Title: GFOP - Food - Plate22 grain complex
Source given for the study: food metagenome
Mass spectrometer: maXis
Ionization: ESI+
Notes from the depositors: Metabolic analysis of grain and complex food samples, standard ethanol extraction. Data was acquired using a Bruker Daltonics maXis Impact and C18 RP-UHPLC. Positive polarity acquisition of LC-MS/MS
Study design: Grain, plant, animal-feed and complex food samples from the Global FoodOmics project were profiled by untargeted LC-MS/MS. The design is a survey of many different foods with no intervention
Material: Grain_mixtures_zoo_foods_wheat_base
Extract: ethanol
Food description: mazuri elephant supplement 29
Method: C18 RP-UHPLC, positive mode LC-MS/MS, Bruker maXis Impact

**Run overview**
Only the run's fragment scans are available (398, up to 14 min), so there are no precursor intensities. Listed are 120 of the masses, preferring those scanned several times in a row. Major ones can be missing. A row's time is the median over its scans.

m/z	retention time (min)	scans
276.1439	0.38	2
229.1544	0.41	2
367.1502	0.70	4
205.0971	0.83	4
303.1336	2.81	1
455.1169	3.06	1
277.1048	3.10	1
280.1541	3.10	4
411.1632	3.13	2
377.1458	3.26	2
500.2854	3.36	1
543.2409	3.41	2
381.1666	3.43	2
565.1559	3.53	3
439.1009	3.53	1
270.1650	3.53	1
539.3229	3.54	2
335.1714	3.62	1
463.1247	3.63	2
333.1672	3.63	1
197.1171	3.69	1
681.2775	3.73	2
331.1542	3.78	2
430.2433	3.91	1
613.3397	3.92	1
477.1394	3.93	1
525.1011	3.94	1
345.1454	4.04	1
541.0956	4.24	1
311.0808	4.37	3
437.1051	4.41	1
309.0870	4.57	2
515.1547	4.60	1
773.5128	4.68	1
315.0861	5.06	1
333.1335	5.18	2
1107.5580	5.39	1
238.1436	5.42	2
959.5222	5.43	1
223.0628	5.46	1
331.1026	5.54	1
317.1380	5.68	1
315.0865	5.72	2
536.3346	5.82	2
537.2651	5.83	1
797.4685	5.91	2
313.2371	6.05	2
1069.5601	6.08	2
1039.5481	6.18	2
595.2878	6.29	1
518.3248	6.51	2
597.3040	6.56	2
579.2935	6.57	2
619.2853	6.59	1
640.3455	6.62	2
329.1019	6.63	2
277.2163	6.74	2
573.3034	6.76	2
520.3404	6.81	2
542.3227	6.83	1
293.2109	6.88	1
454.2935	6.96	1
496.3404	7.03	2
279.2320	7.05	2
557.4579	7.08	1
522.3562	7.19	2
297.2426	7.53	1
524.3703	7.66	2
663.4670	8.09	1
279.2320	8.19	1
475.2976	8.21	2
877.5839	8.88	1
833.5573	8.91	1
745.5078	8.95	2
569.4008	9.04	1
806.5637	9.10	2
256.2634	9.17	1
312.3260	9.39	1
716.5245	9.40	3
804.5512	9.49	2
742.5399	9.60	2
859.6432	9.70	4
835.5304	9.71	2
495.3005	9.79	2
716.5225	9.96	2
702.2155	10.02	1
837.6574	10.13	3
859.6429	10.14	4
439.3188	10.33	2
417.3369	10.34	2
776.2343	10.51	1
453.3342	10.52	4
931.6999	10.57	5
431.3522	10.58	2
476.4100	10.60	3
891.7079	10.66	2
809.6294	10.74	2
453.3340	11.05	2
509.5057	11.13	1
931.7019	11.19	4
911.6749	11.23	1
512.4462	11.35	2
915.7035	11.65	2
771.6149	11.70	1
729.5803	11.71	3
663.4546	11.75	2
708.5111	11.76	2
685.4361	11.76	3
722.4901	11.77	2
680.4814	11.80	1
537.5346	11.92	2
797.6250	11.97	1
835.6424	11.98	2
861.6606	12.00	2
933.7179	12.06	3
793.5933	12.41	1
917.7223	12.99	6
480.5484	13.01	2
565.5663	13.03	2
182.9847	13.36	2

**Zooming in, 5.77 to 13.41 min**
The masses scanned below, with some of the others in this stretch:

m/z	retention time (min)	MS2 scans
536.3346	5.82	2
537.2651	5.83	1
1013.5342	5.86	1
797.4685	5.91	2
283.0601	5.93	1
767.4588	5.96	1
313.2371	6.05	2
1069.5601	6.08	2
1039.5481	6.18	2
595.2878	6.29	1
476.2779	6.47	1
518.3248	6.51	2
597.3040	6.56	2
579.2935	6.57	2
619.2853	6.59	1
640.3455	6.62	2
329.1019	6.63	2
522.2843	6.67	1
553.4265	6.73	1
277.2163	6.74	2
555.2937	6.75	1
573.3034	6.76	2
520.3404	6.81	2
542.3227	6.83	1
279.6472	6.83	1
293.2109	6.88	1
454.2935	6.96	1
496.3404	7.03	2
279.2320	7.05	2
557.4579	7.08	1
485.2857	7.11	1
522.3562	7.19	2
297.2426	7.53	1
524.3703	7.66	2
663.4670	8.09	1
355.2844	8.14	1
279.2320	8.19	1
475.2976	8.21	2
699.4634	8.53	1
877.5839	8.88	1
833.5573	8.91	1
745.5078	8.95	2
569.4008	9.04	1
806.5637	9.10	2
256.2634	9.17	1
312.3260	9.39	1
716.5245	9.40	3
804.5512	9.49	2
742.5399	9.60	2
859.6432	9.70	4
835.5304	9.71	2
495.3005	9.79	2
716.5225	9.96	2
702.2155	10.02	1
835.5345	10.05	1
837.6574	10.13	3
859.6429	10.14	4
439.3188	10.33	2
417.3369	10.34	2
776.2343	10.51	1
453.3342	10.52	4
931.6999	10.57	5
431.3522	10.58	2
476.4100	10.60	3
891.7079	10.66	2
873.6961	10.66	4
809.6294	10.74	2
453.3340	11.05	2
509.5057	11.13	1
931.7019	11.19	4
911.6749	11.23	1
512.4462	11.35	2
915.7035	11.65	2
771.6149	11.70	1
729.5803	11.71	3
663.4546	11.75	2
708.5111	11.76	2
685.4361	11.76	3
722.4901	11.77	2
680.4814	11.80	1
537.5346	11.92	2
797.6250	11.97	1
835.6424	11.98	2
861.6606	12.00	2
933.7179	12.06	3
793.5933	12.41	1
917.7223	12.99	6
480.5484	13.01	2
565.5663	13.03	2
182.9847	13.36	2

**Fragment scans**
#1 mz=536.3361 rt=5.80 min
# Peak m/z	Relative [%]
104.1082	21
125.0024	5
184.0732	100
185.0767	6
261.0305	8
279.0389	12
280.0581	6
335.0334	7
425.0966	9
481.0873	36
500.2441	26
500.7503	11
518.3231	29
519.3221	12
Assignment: Likely the lipid PC 18:1 (C26H50NO8P, [M+H]+). (p = 0.79).
Annotated peaks:
  518.3231 C26H49NO7P+ (H2O lost)
  280.0581 C9H15NO7P+
  184.0732 C5H15NO4P+

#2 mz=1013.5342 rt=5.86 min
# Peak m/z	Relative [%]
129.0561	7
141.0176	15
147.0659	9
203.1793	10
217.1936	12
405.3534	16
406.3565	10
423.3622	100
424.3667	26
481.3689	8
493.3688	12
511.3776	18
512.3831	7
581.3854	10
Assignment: Ion C51H81O20+, likely [M+H]+ of C51H80O20; structure open. (p = 0.80). Class: Prenol lipids.
Structure candidates for C51H80O20 [M+H]+, most likely first:
  CC1OC(OC2C(OC3C(OC4CCC5(C)C(CCC6(C)C5CC=C5C7CC(C)(C)CC(OC=CC(=O)O)C7(C)CCC56C)C4(C)CO)OC(C(=O)O)C(O)C3O)OC(CO)C(O)C2O)C(O)C(O)C1O 0.45
  not listed 0.55
Annotated peaks:
  581.3854 C36H53O6+
  511.3776 C33H51O4+
  493.3688 C33H49O3+
  481.3689 C32H49O3+
  423.3622 C30H47O+
  203.1793 C15H23+
  147.0659 C6H11O4+
  141.0176 C6H5O4+

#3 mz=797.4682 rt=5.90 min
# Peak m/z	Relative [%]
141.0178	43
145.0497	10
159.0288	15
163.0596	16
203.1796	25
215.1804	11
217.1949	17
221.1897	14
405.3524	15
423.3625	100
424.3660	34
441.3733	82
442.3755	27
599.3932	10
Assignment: Tentatively Soyasaponin III, CC1(C)CC(O)C2(C)CCC3(C)C(=CCC4C5(C)CCC(OC6OC(C(=O)O)C(O)C(O)C6OC6OC(CO)C(O)C(O)C6O)C(C)(CO)C5CCC43C)C2C1 or a related isomer (C42H68O14, [M+H]+). (p = 0.69). Class: Prenol lipids.
Annotated peaks:
  599.3932 C36H55O7+
  441.3733 C30H49O2+
  423.3625 C30H47O+
  405.3524 C30H45+
  221.1897 C15H25O+
  217.1949 C16H25+
  203.1796 C15H23+
  163.0596 C6H11O5+
  159.0288 C6H7O5+
  145.0497 C6H9O4+
  141.0178 C6H5O4+

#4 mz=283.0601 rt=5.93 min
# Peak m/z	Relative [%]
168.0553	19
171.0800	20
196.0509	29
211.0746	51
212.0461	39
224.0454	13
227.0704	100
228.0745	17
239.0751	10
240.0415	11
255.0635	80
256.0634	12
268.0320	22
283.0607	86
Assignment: Ion formula probably C16H11O5+. The call may need more than this one scan. (p = 0.71).
Annotated peaks:
  283.0607 C16H11O5+ precursor
  240.0415 C14H8O4+•
  227.0704 C14H11O3+ (C2O2 lost)
  212.0461 C13H8O3+•
  211.0746 C14H11O2+ (C2O3 lost)
  196.0509 C13H8O2+•

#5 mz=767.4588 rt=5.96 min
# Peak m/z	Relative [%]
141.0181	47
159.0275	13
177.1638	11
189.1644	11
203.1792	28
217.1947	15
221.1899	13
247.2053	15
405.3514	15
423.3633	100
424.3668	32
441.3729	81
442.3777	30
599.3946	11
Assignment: [M+H]+ of C41H66O13; probably Soyasaponin IV, CC1(C)CC(O)C2(C)CCC3(C)C(=CCC4C5(C)CCC(OC6OC(C(=O)O)C(O)C(O)C6OC6OCC(O)C(O)C6O)C(C)(CO)C5CCC43C)C2C1 or a near isomer. (p = 0.85).
Structure candidates for C41H66O13 [M+H]+, most likely first:
  Soyasaponin IV, CC1(C)CC(O)C2(C)CCC3(C)C(=CCC4C5(C)CCC(OC6OC(C(=O)O)C(O)C(O)C6OC6OCC(O)C(O)C6O)C(C)(CO)C5CCC43C)C2C1 0.31
  CC1(C)CC(O)C2(C)CCC3(C)C(=CCC4C5(C)CCC(OC6OC(C(=O)O)C(O)C(O)C6OC6OC(CO)C(O)C6O)C(C)(CO)C5CCC43C)C2C1 0.05
  not listed 0.64
Annotated peaks:
  599.3946 C36H55O7+
  441.3729 C30H49O2+
  423.3633 C30H47O+
  405.3514 C30H45+
  247.2053 C17H27O+
  221.1899 C15H25O+
  217.1947 C16H25+
  203.1792 C15H23+
  189.1644 C14H21+
  177.1638 C13H21+
  141.0181 C6H5O4+

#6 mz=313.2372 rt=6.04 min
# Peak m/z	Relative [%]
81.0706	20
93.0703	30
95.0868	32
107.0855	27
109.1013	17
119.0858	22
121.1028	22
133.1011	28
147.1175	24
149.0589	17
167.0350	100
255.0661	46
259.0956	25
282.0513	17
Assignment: Ion formula C18H33O4+; adduct and structure open. A better scan would help confirm this.

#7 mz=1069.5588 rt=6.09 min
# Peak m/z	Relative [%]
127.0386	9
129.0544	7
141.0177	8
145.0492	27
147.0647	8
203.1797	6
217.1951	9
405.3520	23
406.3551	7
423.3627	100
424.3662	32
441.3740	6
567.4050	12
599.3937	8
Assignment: [M+H]+ of C54H84O21; probably Soyasaponin bg, CC1=C(O)C(=O)CC(OC2CC(C)(C)CC3C4=CCC5C6(C)CCC(OC7OC(C(=O)O)C(O)C(O)C7OC7OC(CO)C(O)C(O)C7OC7OC(C)C(O)C(O)C7O)C(C)(CO)C6CCC5(C)C4(C)CCC23C)O1 or a near isomer. (p = 0.72).
Annotated peaks:
  599.3937 C36H55O7+
  441.3740 C30H49O2+
  423.3627 C30H47O+
  405.3520 C30H45+
  217.1951 C16H25+
  203.1797 C15H23+
  147.0647 C6H11O4+
  145.0492 C6H9O4+
  141.0177 C6H5O4+
  129.0544 C6H9O3+
  127.0386 C6H7O3+

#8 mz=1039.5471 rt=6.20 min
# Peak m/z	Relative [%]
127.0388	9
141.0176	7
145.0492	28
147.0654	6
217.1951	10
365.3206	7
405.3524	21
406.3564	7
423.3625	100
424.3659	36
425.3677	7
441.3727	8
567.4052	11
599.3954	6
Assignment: [M+H]+ of C53H82O20; probably 3-Rha(1-2)Ara(1-2)GluA-22-DDMP Soyasaponenol B (NMR), CC1=C(O)C(=O)CC(OC2CC(C)(C)CC3C4=CCC5C6(C)CCC(OC7OC(C(=O)O)C(O)C(O)C7OC7OCC(O)C(O)C7OC7OC(C)C(O)C(O)C7O)C(C)(CO)C6CCC5(C)C4(C)CCC23C)O1 or a near isomer. (p = 0.80). Class: Organooxygen compounds.
Annotated peaks:
  599.3954 C36H55O7+
  441.3727 C30H49O2+
  423.3625 C30H47O+
  405.3524 C30H45+
  365.3206 C27H41+
  217.1951 C16H25+
  147.0654 C6H11O4+
  145.0492 C6H9O4+
  141.0176 C6H5O4+
  127.0388 C6H7O3+

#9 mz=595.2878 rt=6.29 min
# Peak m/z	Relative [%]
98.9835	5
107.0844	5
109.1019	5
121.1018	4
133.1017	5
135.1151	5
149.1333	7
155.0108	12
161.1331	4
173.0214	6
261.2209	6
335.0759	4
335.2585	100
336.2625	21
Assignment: Likely the lipid LPI 18:3 (C27H47O12P, [M+H]+). (p = 0.77).
Annotated peaks:
  335.2585 C21H35O3+
  261.2209 C18H29O+
  173.0214 C3H10O6P+
  161.1331 C12H17+
  155.0108 C3H8O5P+
  149.1333 C11H17+
  133.1017 C10H13+
  109.1019 C8H13+
  98.9835 H4O4P+

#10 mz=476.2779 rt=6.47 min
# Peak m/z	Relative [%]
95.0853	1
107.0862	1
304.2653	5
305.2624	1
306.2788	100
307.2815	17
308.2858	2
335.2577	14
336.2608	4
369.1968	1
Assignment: Likely the lipid LPE 18:3 (C23H42NO7P, [M+H]+). (p = 0.85).
Annotated peaks:
  335.2577 C21H35O3+
  306.2788 C20H36NO+

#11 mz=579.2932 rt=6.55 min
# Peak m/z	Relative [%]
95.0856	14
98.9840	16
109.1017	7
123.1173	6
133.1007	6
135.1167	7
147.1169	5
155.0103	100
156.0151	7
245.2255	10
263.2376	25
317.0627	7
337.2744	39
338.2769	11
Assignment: Ion formula probably C27H48O11P+. (p = 0.80). Class: Glycerophospholipids.
Annotated peaks:
  337.2744 C21H37O3+
  317.0627 C9H18O10P+
  263.2376 C18H31O+
  245.2255 C18H29+
  155.0103 C3H8O5P+
  147.1169 C11H15+
  135.1167 C10H15+
  133.1007 C10H13+
  123.1173 C9H15+
  109.1017 C8H13+
  98.9840 H4O4P+
  95.0856 C7H11+

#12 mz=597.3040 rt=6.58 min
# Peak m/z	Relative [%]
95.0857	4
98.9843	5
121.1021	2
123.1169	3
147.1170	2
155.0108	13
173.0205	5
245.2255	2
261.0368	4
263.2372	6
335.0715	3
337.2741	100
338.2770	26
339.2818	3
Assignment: Tentatively the lipid LPI 18:2 (C27H49O12P, [M+H]+). (p = 0.67).
Annotated peaks:
  337.2741 C21H37O3+
  263.2372 C18H31O+
  261.0368 C6H14O9P+
  173.0205 C3H10O6P+
  155.0108 C3H8O5P+
  98.9843 H4O4P+

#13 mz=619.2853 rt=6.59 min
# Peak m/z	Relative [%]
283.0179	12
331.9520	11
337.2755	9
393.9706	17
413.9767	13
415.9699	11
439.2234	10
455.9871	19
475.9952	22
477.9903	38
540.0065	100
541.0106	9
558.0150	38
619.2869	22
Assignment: Elutes with scan 12, and the two masses fit one molecule, C27H49O12P, as [M+H]+ there and [M+Na]+ here. The ion is then C27H49NaO12P+.

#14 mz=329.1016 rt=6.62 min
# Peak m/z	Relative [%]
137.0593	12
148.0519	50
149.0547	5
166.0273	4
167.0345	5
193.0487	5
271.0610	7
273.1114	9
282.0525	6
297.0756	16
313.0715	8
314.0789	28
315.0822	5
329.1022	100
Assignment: Tentatively COc1ccc(-c2coc3cc(OC)cc(O)c3c2=O)c(OC)c1 or a related isomer (C18H16O6, [M+H]+). (p = 0.51).
Structure candidates for C18H16O6 [M+H]+, most likely first:
  COc1ccc(-c2coc3cc(OC)cc(O)c3c2=O)c(OC)c1 0.28
  not listed 0.72
Annotated peaks:
  329.1022 C18H17O6+ precursor
  314.0789 C17H14O6+•
  313.0715 C17H13O6+ (CH4 lost)
  297.0756 C17H13O5+ (CH4O lost)
  282.0525 C16H10O5+•
  273.1114 C16H17O4+ (C2O2 lost)
  271.0610 C15H11O5+ (C3H6O lost)
  193.0487 C10H9O4+
  167.0345 C8H7O4+
  148.0519 C9H8O2+•
  137.0593 C8H9O2+

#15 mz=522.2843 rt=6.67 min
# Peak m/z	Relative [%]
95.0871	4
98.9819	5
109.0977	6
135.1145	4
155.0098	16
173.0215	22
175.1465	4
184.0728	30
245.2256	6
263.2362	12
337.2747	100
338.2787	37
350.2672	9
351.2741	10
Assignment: Likely the lipid LPS 18:2 (C24H44NO9P, [M+H]+). (p = 0.71).
Annotated peaks:
  351.2741 C18H39O6+
  337.2747 C21H37O3+
  263.2362 C18H31O+
  245.2256 C18H29+
  184.0728 C5H15NO4P+
  173.0215 C3H10O6P+
  155.0098 C3H8O5P+

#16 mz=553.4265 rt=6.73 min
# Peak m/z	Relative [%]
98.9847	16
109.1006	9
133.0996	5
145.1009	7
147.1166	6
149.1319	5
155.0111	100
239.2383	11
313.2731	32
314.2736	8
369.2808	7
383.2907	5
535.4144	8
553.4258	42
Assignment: Fragments with one fitting formula: 147.1166 C11H15+, 145.1009 C11H13+, 109.1006 C8H13+.

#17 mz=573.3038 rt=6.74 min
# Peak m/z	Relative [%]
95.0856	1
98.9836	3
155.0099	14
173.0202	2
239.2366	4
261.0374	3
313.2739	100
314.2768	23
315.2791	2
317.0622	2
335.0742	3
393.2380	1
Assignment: Likely the lipid LPI 16:0 (C25H49O12P, [M+H]+). (p = 0.90).
Annotated peaks:
  313.2739 C19H37O3+
  155.0099 C3H8O5P+

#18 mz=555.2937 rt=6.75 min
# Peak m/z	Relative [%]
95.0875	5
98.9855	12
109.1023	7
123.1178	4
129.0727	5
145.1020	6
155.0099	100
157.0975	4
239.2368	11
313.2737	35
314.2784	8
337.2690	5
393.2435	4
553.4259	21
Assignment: Likely the lipid LPI 16:0 (C25H49O12P, [M+H-H2O]+). A better scan would help confirm this. (p = 0.77).
Annotated peaks:
  313.2737 C19H37O3+
  239.2368 C16H31O+
  155.0099 C3H8O5P+
  145.1020 C11H13+

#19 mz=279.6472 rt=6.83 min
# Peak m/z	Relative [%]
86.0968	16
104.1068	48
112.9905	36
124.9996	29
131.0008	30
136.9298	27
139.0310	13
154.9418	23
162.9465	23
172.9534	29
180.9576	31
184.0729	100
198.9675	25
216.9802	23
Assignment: No annotation.

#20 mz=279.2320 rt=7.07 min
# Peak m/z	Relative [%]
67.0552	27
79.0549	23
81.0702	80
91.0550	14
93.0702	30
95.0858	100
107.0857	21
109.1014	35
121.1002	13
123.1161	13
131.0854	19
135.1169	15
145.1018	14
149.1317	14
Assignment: Likely the lipid FA 18:3 (C18H30O2, [M+H]+). (p = 0.82).
Annotated peaks:
  149.1317 C11H17+
  145.1018 C11H13+
  135.1169 C10H15+
  131.0854 C10H11+
  123.1161 C9H15+
  121.1002 C9H13+
  109.1014 C8H13+
  107.0857 C8H11+
  95.0858 C7H11+
  93.0702 C7H9+
  91.0550 C7H7+
  81.0702 C6H9+
  79.0549 C6H7+

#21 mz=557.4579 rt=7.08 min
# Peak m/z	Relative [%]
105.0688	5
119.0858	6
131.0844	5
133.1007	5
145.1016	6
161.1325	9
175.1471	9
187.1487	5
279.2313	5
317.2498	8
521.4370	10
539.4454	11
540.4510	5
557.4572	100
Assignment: Comes out with scan 20, and together they fit one molecule, C18H30O2, as [M+H]+ there and [2M+H]+ here. So this ion is probably C36H61O4+.
Annotated peaks:
  557.4572 C36H61O4+ precursor
  539.4454 C36H59O3+ (H2O lost)
  521.4370 C36H57O2+ (2 H2O lost)
  279.2313 C18H31O2+
  187.1487 C14H19+
  161.1325 C12H17+
  145.1016 C11H13+
  133.1007 C10H13+
  119.0858 C9H11+
  105.0688 C8H9+

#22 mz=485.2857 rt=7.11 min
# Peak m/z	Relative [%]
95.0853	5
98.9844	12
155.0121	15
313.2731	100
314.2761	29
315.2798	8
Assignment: Likely the lipid LPG 16:0 (C22H45O9P, [M+H]+). (p = 0.89).
Annotated peaks:
  313.2731 C19H37O3+
  98.9844 H4O4P+
  95.0853 C7H11+

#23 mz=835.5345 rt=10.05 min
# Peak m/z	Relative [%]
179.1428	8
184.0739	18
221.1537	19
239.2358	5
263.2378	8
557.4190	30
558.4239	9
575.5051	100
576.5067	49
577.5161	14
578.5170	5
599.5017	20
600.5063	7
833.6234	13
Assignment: Ion C43H80O13P+, likely [M+H]+ of C43H79O13P; structure open. (p = 0.76). Class: Glycerophospholipids.
Annotated peaks:
  599.5017 C39H67O4+
  575.5051 C37H67O4+
  557.4190 C28H62O8P+
  263.2378 C18H31O+
  221.1537 C14H21O2+
  179.1428 C12H19O+

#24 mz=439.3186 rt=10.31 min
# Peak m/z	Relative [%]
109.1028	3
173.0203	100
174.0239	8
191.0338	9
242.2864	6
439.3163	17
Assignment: Formula candidates: C22H48O6P+ 0.23.

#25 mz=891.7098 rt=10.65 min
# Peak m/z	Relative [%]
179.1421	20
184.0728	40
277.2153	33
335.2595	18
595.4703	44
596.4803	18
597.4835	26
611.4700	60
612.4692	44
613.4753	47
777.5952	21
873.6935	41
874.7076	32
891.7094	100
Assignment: Unassigned.

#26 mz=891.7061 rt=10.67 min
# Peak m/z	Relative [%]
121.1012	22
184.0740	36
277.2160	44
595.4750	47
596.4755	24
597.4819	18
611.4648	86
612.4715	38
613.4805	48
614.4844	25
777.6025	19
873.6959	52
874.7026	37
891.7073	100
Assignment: Losses from the precursor: H2O to 873.6959. Fragments with one fitting formula: 121.1012 C9H13+.

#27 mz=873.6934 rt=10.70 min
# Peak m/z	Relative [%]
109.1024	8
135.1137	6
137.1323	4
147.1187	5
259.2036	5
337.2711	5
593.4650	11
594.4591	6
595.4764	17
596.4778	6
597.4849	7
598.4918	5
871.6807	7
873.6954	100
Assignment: Ion formula probably C55H94NaO6+.

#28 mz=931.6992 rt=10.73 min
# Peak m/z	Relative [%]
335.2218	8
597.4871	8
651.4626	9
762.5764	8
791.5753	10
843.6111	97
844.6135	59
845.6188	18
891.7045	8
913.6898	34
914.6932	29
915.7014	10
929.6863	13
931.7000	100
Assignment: Ion formula probably C57H96NaO8+.
Annotated peaks:
  931.7000 C57H96NaO8+ precursor
  913.6898 C57H94NaO7+ (H2O lost)
  843.6111 C52H84NaO7+ (C5H12O lost)
  651.4626 C41H63O6+
  335.2218 C20H31O4+

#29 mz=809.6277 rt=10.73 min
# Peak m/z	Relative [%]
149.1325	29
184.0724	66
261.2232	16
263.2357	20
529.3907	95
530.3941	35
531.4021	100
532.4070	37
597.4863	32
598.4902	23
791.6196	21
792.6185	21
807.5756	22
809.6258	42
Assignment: Fragments with one fitting formula: 149.1325 C11H17+.

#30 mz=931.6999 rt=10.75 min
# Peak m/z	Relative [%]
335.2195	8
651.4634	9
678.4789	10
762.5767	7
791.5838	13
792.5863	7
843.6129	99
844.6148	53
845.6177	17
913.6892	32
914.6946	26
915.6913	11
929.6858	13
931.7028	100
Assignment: Ion formula probably C57H96NaO8+.
Annotated peaks:
  931.7028 C57H96NaO8+ precursor
  914.6946 C57H95NaO7+•
  913.6892 C57H94NaO7+ (H2O lost)
  843.6129 C52H84NaO7+ (C5H12O lost)
  791.5838 C50H79O7+
  651.4634 C41H63O6+
  335.2195 C18H32NaO4+

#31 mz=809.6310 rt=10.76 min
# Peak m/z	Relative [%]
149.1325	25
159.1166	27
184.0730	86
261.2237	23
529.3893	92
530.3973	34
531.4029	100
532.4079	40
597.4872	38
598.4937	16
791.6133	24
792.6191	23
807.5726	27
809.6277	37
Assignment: Fragments with one fitting formula: 159.1166 C12H15+, 149.1325 C11H17+.

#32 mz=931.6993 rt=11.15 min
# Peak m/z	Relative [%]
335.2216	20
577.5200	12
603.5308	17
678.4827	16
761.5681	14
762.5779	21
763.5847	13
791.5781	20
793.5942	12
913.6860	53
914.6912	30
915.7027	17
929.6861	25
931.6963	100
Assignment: Losses from the precursor: H2O to 913.6860.

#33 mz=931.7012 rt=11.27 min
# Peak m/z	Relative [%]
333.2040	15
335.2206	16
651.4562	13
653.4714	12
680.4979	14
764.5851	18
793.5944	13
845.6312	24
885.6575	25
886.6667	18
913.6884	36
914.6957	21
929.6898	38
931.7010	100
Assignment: Losses from the precursor: H2O to 913.6884, C2H6O to 885.6575.

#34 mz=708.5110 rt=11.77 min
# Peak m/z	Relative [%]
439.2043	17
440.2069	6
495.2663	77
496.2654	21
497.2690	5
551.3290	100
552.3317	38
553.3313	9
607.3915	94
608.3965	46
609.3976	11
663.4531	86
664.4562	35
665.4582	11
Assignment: Losses from the precursor: C2H7N to 663.4531. Formula candidates: C44H71NO4P+ 0.13.

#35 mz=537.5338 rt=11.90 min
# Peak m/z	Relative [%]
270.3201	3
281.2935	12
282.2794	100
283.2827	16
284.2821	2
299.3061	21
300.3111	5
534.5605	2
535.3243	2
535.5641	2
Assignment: Tentatively N-[2-(hexadecanoylamino)ethyl]hexadecanamide, CCCCCCCCCCCCCCCC(=O)NCCNC(=O)CCCCCCCCCCCCCCC or a related isomer (C34H68N2O2, [M+H]+). (p = 0.68). Class: Fatty Acyls.
Annotated peaks:
  299.3061 C18H39N2O+
  282.2794 C18H36NO+

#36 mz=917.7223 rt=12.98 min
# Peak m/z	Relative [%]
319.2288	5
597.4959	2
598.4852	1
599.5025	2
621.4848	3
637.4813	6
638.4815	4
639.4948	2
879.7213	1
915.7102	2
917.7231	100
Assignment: Ion formula probably C57H98NaO7+.

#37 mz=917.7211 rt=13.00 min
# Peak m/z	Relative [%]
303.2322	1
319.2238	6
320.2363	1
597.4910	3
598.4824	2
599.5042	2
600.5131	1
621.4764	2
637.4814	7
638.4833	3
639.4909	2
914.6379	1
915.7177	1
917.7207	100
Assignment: Ion formula probably C57H98NaO7+.
Annotated peaks:
  600.5131 C39H68O4+•
  599.5042 C39H67O4+
  319.2238 C18H32NaO3+
  303.2322 C20H31O2+

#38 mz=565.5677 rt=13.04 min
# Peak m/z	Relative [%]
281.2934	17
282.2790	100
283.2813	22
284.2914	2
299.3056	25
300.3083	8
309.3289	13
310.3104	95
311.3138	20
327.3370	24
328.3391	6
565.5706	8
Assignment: [M+H]+ of C36H72N2O2; probably N-[2-(hexadecanoylamino)ethyl]octadecanamide, CCCCCCCCCCCCCCCCCC(=O)NCCNC(=O)CCCCCCCCCCCCCCC or a near isomer. (p = 0.73). Class: Fatty Acyls.
Annotated peaks:
  565.5706 C36H73N2O2+ precursor
  327.3370 C20H43N2O+
  310.3104 C20H40NO+
  299.3056 C18H39N2O+
  282.2790 C18H36NO+

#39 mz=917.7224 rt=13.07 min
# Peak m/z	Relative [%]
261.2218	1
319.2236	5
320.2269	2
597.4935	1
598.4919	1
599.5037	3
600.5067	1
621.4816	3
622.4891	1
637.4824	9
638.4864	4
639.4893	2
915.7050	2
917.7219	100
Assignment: Ion formula probably C57H98NaO7+.
Annotated peaks:
  917.7219 C57H98NaO7+ precursor
  637.4824 C41H65O5+
  599.5037 C39H67O4+
  598.4919 C37H67NaO4+•
  319.2236 C18H32NaO3+
  261.2218 C18H29O+

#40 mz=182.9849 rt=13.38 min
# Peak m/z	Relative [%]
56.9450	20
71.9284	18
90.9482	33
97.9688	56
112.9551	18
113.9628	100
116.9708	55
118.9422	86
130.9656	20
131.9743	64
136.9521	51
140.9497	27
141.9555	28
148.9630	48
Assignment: Reads as inorganic or metal-containing ion. (p = 0.80)

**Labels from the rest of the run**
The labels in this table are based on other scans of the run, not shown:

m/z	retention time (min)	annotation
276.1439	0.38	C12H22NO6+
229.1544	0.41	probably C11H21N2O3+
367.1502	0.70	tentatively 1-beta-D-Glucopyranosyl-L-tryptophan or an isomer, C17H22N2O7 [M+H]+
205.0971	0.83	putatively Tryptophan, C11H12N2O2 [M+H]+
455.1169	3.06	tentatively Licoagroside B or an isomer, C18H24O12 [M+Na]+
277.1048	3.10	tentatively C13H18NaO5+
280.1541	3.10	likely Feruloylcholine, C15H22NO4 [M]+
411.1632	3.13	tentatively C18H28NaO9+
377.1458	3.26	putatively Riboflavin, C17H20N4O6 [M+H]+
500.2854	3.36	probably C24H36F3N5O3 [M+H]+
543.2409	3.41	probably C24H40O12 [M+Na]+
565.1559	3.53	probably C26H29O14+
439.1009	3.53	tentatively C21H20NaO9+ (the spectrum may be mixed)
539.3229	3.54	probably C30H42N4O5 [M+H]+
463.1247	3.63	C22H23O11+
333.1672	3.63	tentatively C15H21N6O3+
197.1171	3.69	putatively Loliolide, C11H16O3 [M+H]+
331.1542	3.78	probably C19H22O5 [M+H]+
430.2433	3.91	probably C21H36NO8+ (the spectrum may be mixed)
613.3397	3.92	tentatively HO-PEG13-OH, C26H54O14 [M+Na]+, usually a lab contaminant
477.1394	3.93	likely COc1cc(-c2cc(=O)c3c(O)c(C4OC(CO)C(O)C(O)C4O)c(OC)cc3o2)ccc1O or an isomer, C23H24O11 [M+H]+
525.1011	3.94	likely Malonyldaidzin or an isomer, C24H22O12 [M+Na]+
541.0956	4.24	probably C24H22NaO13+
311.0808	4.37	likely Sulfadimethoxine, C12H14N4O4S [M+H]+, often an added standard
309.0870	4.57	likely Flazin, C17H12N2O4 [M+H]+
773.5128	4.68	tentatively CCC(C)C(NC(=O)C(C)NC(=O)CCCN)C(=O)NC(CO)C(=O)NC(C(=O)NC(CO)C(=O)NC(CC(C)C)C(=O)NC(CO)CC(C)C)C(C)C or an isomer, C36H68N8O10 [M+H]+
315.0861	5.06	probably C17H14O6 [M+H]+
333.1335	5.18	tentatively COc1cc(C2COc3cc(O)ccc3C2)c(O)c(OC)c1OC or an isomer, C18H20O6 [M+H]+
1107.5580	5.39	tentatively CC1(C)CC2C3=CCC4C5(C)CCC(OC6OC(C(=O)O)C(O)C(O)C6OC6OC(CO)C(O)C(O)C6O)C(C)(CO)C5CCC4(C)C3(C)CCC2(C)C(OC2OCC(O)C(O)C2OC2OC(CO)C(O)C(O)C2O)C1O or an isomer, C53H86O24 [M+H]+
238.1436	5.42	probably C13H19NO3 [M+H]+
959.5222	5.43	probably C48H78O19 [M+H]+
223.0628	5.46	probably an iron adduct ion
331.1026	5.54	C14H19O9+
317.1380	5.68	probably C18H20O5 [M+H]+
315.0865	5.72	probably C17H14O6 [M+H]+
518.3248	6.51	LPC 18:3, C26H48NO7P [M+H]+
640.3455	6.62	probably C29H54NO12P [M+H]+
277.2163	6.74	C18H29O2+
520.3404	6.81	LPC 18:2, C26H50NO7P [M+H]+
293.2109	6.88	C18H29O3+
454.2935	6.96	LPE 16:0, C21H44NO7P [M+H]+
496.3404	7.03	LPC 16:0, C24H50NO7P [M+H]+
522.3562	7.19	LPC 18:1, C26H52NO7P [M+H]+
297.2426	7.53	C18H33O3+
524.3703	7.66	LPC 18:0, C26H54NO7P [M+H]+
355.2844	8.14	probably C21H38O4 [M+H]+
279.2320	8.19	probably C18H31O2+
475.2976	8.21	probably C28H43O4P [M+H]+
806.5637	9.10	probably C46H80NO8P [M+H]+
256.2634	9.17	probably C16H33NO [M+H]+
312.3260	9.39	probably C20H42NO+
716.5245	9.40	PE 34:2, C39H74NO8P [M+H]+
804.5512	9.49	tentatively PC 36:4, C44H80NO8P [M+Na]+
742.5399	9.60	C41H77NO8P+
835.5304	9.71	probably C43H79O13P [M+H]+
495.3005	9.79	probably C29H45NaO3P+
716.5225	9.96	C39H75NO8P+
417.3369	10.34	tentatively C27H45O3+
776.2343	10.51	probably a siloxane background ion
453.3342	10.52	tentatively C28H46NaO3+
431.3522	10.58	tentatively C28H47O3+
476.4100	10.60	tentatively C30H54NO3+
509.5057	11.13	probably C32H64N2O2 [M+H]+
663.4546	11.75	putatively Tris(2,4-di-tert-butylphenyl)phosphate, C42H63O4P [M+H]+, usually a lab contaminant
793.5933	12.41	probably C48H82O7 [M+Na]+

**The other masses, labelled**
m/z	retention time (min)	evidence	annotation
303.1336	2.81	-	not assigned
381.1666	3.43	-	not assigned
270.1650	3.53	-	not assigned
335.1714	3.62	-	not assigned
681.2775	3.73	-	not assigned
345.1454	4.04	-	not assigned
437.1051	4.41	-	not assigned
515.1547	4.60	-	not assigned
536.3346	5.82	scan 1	likely PC 18:1, C26H50NO8P [M+H]+
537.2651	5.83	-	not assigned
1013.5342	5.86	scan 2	probably C51H80O20 [M+H]+
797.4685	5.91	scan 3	tentatively Soyasaponin III or an isomer, C42H68O14 [M+H]+
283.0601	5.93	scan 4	tentatively C16H11O5+
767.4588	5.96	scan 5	likely Soyasaponin IV or an isomer, C41H66O13 [M+H]+
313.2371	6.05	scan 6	probably C18H33O4+
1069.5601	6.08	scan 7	likely Soyasaponin bg or an isomer, C54H84O21 [M+H]+
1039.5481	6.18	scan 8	likely 3-Rha(1-2)Ara(1-2)GluA-22-DDMP Soyasaponenol B (NMR) or an isomer, C53H82O20 [M+H]+
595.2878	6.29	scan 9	likely LPI 18:3, C27H47O12P [M+H]+
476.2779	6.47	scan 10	likely LPE 18:3, C23H42NO7P [M+H]+
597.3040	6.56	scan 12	tentatively LPI 18:2, C27H49O12P [M+H]+
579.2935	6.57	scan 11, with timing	probably [M+H-H2O]+ of the molecule that gives 597.3040 (tentatively LPI 18:2)
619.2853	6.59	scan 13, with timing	probably [M+Na]+ of the molecule that gives 597.3040 (tentatively LPI 18:2)
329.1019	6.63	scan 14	tentatively COc1ccc(-c2coc3cc(OC)cc(O)c3c2=O)c(OC)c1 or an isomer, C18H16O6 [M+H]+
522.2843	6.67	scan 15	likely LPS 18:2, C24H44NO9P [M+H]+
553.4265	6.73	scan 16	not assigned
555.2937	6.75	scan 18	likely LPI 16:0, C25H49O12P [M+H-H2O]+
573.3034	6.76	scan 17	likely LPI 16:0, C25H49O12P [M+H]+
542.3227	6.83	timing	probably [M+Na]+ of the molecule that gives 520.3404 (LPC 18:2)
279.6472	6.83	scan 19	not assigned
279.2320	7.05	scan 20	likely FA 18:3, C18H30O2 [M+H]+
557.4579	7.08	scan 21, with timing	probably [2M+H]+ of the molecule that gives 279.2320 (likely FA 18:3)
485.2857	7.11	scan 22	likely LPG 16:0, C22H45O9P [M+H]+
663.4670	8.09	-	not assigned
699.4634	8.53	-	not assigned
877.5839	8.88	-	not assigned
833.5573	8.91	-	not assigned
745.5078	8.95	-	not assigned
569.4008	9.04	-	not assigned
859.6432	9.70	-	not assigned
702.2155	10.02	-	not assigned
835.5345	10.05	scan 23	probably C43H79O13P [M+H]+
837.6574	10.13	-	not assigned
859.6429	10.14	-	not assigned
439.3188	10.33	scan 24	not assigned
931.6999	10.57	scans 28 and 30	tentatively C57H96NaO8+
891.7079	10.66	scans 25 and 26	not assigned
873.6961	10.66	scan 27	tentatively C55H94NaO6+
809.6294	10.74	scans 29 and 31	not assigned
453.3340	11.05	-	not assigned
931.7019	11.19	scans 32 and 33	not assigned
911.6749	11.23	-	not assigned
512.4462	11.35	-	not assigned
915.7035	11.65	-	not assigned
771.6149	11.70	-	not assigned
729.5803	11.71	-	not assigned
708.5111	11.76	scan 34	not assigned
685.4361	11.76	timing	probably [M+Na]+ of the molecule that gives 663.4546 (putatively Tris(2,4-di-tert-butylphenyl)phosphate), usually a lab contaminant
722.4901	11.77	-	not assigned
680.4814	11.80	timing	probably [M+NH4]+ of the molecule that gives 663.4546 (putatively Tris(2,4-di-tert-butylphenyl)phosphate), usually a lab contaminant
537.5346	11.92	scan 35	tentatively N-[2-(hexadecanoylamino)ethyl]hexadecanamide or an isomer, C34H68N2O2 [M+H]+, usually a lab contaminant
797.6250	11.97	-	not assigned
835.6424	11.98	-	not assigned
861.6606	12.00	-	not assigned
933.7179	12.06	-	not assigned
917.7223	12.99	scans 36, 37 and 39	tentatively C57H98NaO7+
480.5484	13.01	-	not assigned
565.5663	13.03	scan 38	likely N-[2-(hexadecanoylamino)ethyl]octadecanamide or an isomer, C36H72N2O2 [M+H]+, usually a lab contaminant
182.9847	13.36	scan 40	probably an inorganic or metal-containing ion

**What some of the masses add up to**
- At 6.56 min, 3 masses probably come from one molecule, tentatively LPI 18:2 (C27H49O12P): 597.3040 [M+H]+, 619.2853 [M+Na]+ and 579.2935 [M+H-H2O]+.
- At 6.81 min, 2 masses probably come from one molecule, LPC 18:2 (C26H50NO7P): 520.3404 [M+H]+ and 542.3227 [M+Na]+.
- At 7.05 min, 2 masses probably come from one molecule, likely FA 18:3 (C18H30O2): 279.2320 [M+H]+ and 557.4579 [2M+H]+.
- At 11.75 min, 3 masses probably come from one molecule, putatively Tris(2,4-di-tert-butylphenyl)phosphate (C42H63O4P), usually a lab contaminant: 663.4546 [M+H]+, 685.4361 [M+Na]+ and 680.4814 [M+NH4]+.